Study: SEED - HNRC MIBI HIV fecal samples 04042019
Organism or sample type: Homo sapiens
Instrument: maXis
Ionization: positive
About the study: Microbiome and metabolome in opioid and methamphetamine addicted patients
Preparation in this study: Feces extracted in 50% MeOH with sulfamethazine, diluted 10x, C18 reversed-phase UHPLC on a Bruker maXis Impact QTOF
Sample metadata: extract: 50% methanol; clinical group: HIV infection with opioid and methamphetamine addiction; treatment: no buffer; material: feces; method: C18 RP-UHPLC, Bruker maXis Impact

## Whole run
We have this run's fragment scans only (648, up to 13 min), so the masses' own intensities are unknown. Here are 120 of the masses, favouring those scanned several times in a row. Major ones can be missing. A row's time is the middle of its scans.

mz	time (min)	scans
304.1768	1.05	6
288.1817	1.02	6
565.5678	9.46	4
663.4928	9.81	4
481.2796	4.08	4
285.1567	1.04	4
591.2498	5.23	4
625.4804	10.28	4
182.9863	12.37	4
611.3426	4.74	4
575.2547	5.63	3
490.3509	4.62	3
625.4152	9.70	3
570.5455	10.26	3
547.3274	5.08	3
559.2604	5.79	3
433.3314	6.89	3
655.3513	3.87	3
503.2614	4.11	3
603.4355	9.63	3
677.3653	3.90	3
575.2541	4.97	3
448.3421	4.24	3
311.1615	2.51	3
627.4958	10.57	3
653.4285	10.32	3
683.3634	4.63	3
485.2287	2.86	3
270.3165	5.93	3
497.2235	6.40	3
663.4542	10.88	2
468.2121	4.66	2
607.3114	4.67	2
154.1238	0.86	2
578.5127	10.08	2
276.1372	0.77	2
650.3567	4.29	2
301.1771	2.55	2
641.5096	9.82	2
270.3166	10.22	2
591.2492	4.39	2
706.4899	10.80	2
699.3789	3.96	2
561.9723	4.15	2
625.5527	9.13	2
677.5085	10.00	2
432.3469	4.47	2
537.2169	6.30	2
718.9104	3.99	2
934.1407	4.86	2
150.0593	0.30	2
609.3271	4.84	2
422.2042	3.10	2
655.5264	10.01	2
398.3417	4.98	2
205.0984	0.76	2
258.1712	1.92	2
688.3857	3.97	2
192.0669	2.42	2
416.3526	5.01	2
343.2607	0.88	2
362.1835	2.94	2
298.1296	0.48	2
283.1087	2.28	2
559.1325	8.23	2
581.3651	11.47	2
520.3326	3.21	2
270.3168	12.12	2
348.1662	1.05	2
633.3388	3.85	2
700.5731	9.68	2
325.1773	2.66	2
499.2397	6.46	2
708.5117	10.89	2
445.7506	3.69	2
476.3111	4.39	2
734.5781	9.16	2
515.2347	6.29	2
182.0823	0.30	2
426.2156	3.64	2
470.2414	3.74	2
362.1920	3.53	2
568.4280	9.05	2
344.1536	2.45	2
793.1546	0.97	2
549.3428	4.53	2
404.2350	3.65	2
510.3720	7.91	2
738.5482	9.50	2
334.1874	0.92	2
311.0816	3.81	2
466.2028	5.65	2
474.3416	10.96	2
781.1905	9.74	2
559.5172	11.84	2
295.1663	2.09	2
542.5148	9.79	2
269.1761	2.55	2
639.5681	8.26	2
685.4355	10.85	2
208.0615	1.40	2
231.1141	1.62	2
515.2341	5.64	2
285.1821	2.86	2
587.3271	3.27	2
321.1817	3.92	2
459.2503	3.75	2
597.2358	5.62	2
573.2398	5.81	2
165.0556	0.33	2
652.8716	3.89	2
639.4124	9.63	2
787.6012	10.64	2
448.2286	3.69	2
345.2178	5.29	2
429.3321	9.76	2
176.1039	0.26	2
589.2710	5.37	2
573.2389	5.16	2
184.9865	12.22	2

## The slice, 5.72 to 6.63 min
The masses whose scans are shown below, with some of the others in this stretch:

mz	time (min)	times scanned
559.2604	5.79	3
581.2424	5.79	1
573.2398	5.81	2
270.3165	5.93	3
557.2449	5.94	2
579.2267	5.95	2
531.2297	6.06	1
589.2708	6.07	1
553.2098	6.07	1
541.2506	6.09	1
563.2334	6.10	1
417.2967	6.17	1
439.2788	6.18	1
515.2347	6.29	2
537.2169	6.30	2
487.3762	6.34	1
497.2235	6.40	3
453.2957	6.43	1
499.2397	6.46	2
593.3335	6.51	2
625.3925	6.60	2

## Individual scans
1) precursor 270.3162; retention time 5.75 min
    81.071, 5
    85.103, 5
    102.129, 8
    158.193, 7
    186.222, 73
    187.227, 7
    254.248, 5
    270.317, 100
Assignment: The ion is C18H40N+. Likely class: Organonitrogen compounds.
Peak formulas, by exact mass: 85.103 C6H13+; 102.129 C6H16N+; 186.222 C12H28N+ loss of C6H12; 270.317 precursor

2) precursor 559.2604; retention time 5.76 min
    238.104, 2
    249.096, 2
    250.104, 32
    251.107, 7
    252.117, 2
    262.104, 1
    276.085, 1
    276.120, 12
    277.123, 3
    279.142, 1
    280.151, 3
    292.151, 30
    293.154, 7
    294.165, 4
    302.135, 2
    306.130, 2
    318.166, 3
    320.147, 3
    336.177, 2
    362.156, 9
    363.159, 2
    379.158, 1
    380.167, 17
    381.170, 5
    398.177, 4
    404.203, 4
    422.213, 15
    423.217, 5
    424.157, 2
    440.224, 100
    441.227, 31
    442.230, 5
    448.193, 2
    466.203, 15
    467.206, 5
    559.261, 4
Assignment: Ion C33H36FN2O5+, likely [M+H]+ of C33H35FN2O5; structure open. Likely class: Pyrroles.
Peak formulas, by exact mass: 250.104 C17H13FN+; 276.120 C19H15FN+; 292.151 C20H19FN+; 294.165 C20H21FN+; 559.261 precursor

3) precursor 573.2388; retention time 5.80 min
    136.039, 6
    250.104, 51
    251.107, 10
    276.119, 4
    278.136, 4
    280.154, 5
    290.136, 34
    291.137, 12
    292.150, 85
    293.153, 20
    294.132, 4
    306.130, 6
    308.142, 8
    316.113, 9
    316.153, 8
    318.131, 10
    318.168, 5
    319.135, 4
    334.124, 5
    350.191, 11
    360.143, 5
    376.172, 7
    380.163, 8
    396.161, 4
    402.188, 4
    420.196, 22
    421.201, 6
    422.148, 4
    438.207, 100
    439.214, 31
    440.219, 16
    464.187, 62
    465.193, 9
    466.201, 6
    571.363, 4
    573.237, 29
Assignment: Ion C33H34FN2O6+, likely [M+H]+ of C33H33FN2O6; structure open.
Peak formulas, by exact mass: 136.039 C7H6NO2+; 250.104 C17H13FN+; 276.119 C19H15FN+; 278.136 C19H17FN+; 290.136 C20H17FN+; 292.150 C20H19FN+; 316.153 C22H19FN+; 318.168 C22H21FN+; 573.237 precursor

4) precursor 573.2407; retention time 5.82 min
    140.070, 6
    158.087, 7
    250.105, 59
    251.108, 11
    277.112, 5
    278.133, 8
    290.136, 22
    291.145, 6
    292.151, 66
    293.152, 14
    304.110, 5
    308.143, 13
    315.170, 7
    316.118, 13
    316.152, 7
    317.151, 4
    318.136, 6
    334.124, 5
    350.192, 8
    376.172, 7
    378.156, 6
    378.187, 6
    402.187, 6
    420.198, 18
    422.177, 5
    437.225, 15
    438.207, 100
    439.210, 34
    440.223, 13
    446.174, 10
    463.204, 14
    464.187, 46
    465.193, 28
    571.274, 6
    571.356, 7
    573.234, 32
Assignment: Ion C33H34FN2O6+, likely [M+H]+ of C33H33FN2O6; structure open. A better scan would help confirm this.
Peak formulas, by exact mass: 140.070 C7H10NO2+; 250.105 C17H13FN+; 290.136 C20H17FN+; 292.151 C20H19FN+; 316.152 C22H19FN+; 465.193 C31H26FO3+

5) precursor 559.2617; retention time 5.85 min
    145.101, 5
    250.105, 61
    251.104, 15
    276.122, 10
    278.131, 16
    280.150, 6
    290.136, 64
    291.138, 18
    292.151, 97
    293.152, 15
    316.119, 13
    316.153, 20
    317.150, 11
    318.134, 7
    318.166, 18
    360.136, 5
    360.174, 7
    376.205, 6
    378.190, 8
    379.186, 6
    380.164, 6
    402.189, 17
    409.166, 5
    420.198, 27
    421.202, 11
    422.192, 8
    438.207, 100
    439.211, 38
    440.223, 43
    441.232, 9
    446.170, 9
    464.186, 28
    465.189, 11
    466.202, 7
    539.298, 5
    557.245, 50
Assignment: Ion C33H36FN2O5+, likely [M+H]+ of C33H35FN2O5; structure open. Likely class: Pyrroles.
Chance of each structure for C33H35FN2O5 [M+H]+: CC(C)n1c(CCC(O)CC(O)CC(=O)O)c(-c2ccc(F)cc2)c(-c2ccccc2)c1C(=O)Nc1ccccc1, p=0.04; CC(C)c1cccc(-c2c(C(=O)Nc3ccccc3)cn(CCC(O)CC(O)CC(=O)O)c2-c2ccc(F)cc2)c1, p=0.04; CCC(O)CC(O)C(C(=O)O)n1c(-c2ccc(F)cc2)c(-c2ccccc2)c(C(=O)Nc2ccccc2)c1C(C)C, p=0.03; other, p=0.89
Peak formulas, by exact mass: 145.101 C11H13+; 250.105 C17H13FN+; 276.122 C19H15FN+; 280.150 C19H19FN+; 290.136 C20H17FN+; 292.151 C20H19FN+; 316.119 C17H18NO5+; 316.153 C22H19FN+; 318.166 C22H21FN+; 402.189 C26H25FNO2+; 409.166 C28H22FO2+

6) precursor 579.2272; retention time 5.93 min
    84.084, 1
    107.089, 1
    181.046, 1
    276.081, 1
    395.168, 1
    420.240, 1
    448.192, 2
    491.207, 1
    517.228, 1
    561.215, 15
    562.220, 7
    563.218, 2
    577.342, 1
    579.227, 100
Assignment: Ion C33H33FN2NaO5+, likely [M+Na]+ of C33H33FN2O5; structure open. Likely class: Pyrroles. This ion alone may not settle the call.
Peak formulas, by exact mass: 181.046 C13H6F+; 420.240 C27H31FNO2+; 517.228 C32H31FN2NaO2+ loss of CH2O3; 561.215 C33H31FN2NaO4+ loss of H2O; 579.227 precursor

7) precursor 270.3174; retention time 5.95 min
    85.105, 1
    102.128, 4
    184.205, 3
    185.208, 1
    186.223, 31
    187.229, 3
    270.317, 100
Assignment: The ion is C18H40N+. Likely class: Organonitrogen compounds.
Peak formulas, by exact mass: 102.128 C6H16N+; 186.223 C12H28N+ loss of C6H12; 270.317 precursor

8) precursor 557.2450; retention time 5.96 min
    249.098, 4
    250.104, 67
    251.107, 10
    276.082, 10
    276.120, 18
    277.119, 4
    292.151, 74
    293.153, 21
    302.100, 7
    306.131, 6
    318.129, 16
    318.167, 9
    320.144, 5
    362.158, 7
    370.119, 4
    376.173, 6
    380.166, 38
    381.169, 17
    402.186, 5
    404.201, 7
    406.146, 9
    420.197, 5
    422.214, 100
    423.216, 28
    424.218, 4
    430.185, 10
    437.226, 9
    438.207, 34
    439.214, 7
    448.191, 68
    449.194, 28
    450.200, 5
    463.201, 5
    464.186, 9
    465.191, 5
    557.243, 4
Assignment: Appears at about the same time as scan 6, and the two masses fit one molecule, C33H33FN2O5, as [M+Na]+ there and [M+H]+ here. [M+H]+ of C33H33FN2O5; a weak lead is O-Hydroxyatorvastatin lactone, CC(C)c1c(C(=O)Nc2ccccc2O)c(-c2ccccc2)c(-c2ccc(F)cc2)n1CCC1CC(O)CC(=O)O1 or something close to it. Likely class: Pyrroles.
Chance of each structure for C33H33FN2O5 [M+H]+: O-Hydroxyatorvastatin lactone, CC(C)c1c(C(=O)Nc2ccccc2O)c(-c2ccccc2)c(-c2ccc(F)cc2)n1CCC1CC(O)CC(=O)O1, p=0.14; P-Hydroxyatorvastatin lactone, CC(C)c1c(C(=O)Nc2ccc(O)cc2)c(-c2ccccc2)c(-c2ccc(F)cc2)n1CCC1CC(O)CC(=O)O1, p=0.09; other, p=0.77
Peak formulas, by exact mass: 250.104 C17H13FN+; 276.120 C19H15FN+; 292.151 C20H19FN+; 318.167 C22H21FN+; 439.214 C30H28FO2+; 463.201 C30H27N2O3+ loss of C3H7FO2; 465.191 C31H26FO3+ loss of C2H8N2O2; 557.243 precursor

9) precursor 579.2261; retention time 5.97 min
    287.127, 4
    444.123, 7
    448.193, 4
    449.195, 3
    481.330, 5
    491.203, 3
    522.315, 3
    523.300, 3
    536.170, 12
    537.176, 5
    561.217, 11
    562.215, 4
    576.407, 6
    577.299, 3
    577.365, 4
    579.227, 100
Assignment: Appears at about the same time as scan 8, and together they fit one molecule, C33H33FN2O5, as [M+H]+ there and [M+Na]+ here. The ion is then C33H33FN2NaO5+.
Peak formulas, by exact mass: 561.217 C33H31FN2NaO4+ loss of H2O; 579.227 precursor

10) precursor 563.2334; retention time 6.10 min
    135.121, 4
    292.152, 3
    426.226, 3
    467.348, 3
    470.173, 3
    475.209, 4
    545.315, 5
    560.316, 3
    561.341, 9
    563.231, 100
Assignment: The ion is C33H33FN2NaO4+. This ion alone may not settle the call.

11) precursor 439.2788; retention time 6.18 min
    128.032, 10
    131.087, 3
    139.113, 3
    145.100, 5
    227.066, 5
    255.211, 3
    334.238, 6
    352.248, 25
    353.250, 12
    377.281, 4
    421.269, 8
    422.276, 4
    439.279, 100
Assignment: Ion C21H40N2NaO6+, likely [M+Na]+ of C21H40N2O6; structure open. Likely class: Carboxylic acids and derivatives.
Chance of each structure for C21H40N2O6 [M+Na]+: CCCCCCCCCCCCCC(O)CC(=O)NCC(=O)NC(CO)C(=O)O (in silico), p=0.07; CC(C)CCCCCCCCCCC(O)CC(=O)NCC(=O)NC(CO)C(=O)O (in silico), p=0.05; other, p=0.88
Peak formulas, by exact mass: 128.032 C3H7NNaO3+; 131.087 C10H11+; 139.113 C9H15O+; 377.281 C20H38N2NaO3+ loss of CH2O3; 421.269 C21H38N2NaO5+ loss of H2O; 439.279 precursor

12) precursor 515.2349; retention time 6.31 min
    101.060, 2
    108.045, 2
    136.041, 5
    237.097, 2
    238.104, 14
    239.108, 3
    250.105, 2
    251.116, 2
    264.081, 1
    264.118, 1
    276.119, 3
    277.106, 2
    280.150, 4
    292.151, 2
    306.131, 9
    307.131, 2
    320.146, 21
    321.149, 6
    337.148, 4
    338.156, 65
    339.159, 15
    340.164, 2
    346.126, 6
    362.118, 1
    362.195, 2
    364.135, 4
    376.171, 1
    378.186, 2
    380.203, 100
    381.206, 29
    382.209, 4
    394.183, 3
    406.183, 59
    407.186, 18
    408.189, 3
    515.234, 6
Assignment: Ion C31H32FN2O4+, likely [M+H]+ of C31H31FN2O4; structure open.
Chance of each structure for C31H31FN2O4 [M+H]+: CC(C)c1c(C(=O)Nc2ccc(O)cc2)c(-c2ccccc2)c(-c2ccc(F)cc2)n1CCCCC(=O)O (in silico), p=0.16; other, p=0.84
Peak formulas, by exact mass: 238.104 C16H13FN+; 346.126 C22H17FNO2+; 515.234 precursor

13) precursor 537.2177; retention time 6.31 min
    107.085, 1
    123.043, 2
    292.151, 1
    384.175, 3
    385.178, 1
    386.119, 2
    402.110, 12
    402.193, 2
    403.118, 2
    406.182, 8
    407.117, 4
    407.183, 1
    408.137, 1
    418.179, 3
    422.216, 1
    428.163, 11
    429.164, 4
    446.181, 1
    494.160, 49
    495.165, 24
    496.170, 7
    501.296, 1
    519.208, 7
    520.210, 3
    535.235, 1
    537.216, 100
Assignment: Appears at about the same time as scan 12, and the two masses fit one molecule, C31H31FN2O4, as [M+H]+ there and [M+Na]+ here. The ion is then C31H31FN2NaO4+.
Peak formulas, by exact mass: 407.117 C24H17FN2NaO2+; 519.208 C31H29FN2NaO3+ loss of H2O; 537.216 precursor

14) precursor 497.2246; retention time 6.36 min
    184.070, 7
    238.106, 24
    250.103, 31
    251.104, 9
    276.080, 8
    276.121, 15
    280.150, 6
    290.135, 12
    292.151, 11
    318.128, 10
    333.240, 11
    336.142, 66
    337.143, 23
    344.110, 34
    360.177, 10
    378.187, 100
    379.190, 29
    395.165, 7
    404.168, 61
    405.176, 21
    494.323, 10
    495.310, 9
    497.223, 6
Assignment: Ion C31H30FN2O3+, likely [M+H]+ of C31H29FN2O3; structure open. Likely class: Pyrroles.
Peak formulas, by exact mass: 238.106 C16H13FN+; 250.103 C17H13FN+; 276.121 C19H15FN+; 280.150 C19H19FN+; 290.135 C20H17FN+; 292.151 C20H19FN+; 344.110 C22H15FNO2+; 395.165 C27H23O3+; 497.223 precursor

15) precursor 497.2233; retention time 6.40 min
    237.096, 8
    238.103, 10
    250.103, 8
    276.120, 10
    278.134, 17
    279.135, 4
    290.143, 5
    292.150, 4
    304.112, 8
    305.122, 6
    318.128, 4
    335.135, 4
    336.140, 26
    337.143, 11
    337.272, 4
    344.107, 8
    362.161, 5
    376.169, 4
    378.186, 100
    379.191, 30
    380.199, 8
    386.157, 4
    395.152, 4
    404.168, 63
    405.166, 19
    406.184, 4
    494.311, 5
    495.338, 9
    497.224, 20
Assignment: Ion C31H30FN2O3+, likely [M+H]+ of C31H29FN2O3; structure open. Likely class: Pyrroles.
Peak formulas, by exact mass: 238.103 C16H13FN+; 250.103 C17H13FN+; 276.120 C19H15FN+; 278.134 C19H17FN+; 292.150 C20H19FN+; 497.224 precursor

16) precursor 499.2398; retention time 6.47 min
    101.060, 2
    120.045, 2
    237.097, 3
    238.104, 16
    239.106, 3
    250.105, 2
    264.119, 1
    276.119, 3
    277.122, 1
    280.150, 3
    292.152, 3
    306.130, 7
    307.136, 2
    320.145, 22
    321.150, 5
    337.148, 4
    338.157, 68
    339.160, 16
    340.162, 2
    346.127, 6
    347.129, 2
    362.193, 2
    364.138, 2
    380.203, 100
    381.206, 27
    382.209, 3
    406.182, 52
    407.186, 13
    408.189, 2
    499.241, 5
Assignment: [M+H]+ of C31H31FN2O3, probably CC(C)c1c(C(=O)Nc2ccccc2)c(-c2ccccc2)c(-c2ccc(F)cc2)n1CCCCC(=O)O. Likely class: Pyrroles.
Chance of each structure for C31H31FN2O3 [M+H]+: CC(C)c1c(C(=O)Nc2ccccc2)c(-c2ccccc2)c(-c2ccc(F)cc2)n1CCCCC(=O)O, p=0.74; other, p=0.26
Peak formulas, by exact mass: 238.104 C16H13FN+; 346.127 C22H17FNO2+; 499.241 precursor

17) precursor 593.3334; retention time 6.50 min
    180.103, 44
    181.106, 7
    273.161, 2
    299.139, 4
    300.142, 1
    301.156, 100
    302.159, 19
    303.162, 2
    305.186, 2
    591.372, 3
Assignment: The ion is C33H45N4O6+. Likely class: Tetrapyrroles and derivatives.
Peak formulas, by exact mass: 180.103 C10H14NO2+; 301.156 C17H21N2O3+

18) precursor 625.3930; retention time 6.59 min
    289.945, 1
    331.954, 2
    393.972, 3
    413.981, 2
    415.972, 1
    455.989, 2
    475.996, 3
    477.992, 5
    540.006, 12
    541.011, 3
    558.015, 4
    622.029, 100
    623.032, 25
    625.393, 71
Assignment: The ion is C32H58NaO10+. This ion alone may not settle the call. Much of the strong signal is not assigned to this ion.

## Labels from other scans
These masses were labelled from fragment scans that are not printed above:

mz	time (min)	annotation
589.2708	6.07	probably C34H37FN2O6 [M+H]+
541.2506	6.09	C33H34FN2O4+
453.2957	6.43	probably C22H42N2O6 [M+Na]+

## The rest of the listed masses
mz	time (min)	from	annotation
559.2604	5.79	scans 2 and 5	probably C33H35FN2O5 [M+H]+
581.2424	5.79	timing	probably [M+Na]+ of the molecule that gives 559.2604 (C33H35FN2O5)
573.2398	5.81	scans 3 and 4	probably C33H33FN2O6 [M+H]+
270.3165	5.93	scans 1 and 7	C18H40N+
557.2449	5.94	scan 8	tentatively O-Hydroxyatorvastatin lactone or an isomer, C33H33FN2O5 [M+H]+
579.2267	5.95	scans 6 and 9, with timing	probably [M+Na]+ of the molecule that gives 557.2449 (tentatively O-Hydroxyatorvastatin lactone or an isomer)
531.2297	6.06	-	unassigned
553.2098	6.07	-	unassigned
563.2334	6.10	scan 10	probably C33H33FN2NaO4+
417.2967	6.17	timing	probably [M+H]+ of the molecule that gives 439.2788 (C21H40N2O6)
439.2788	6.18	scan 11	probably C21H40N2O6 [M+Na]+
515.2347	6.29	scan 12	probably C31H31FN2O4 [M+H]+
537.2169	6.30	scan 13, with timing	probably [M+Na]+ of the molecule that gives 515.2347 (C31H31FN2O4)
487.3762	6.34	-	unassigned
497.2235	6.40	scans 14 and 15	probably C31H29FN2O3 [M+H]+
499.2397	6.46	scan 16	likely CC(C)c1c(C(=O)Nc2ccccc2)c(-c2ccccc2)c(-c2ccc(F)cc2)n1CCCCC(=O)O, C31H31FN2O3 [M+H]+
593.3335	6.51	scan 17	C33H45N4O6+
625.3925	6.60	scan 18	probably C32H58NaO10+ (the spectrum may be mixed)

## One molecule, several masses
- At 5.79 min, 2 masses probably come from one molecule, C33H35FN2O5: 559.2604 [M+H]+ and 581.2424 [M+Na]+.
- At 5.94 min, 2 masses probably come from one molecule, tentatively O-Hydroxyatorvastatin lactone or an isomer (C33H33FN2O5): 557.2449 [M+H]+ and 579.2267 [M+Na]+.
- At 6.18 min, 2 masses probably come from one molecule, C21H40N2O6: 439.2788 [M+Na]+ and 417.2967 [M+H]+.
- At 6.29 min, 2 masses probably come from one molecule, C31H31FN2O4: 515.2347 [M+H]+ and 537.2169 [M+Na]+.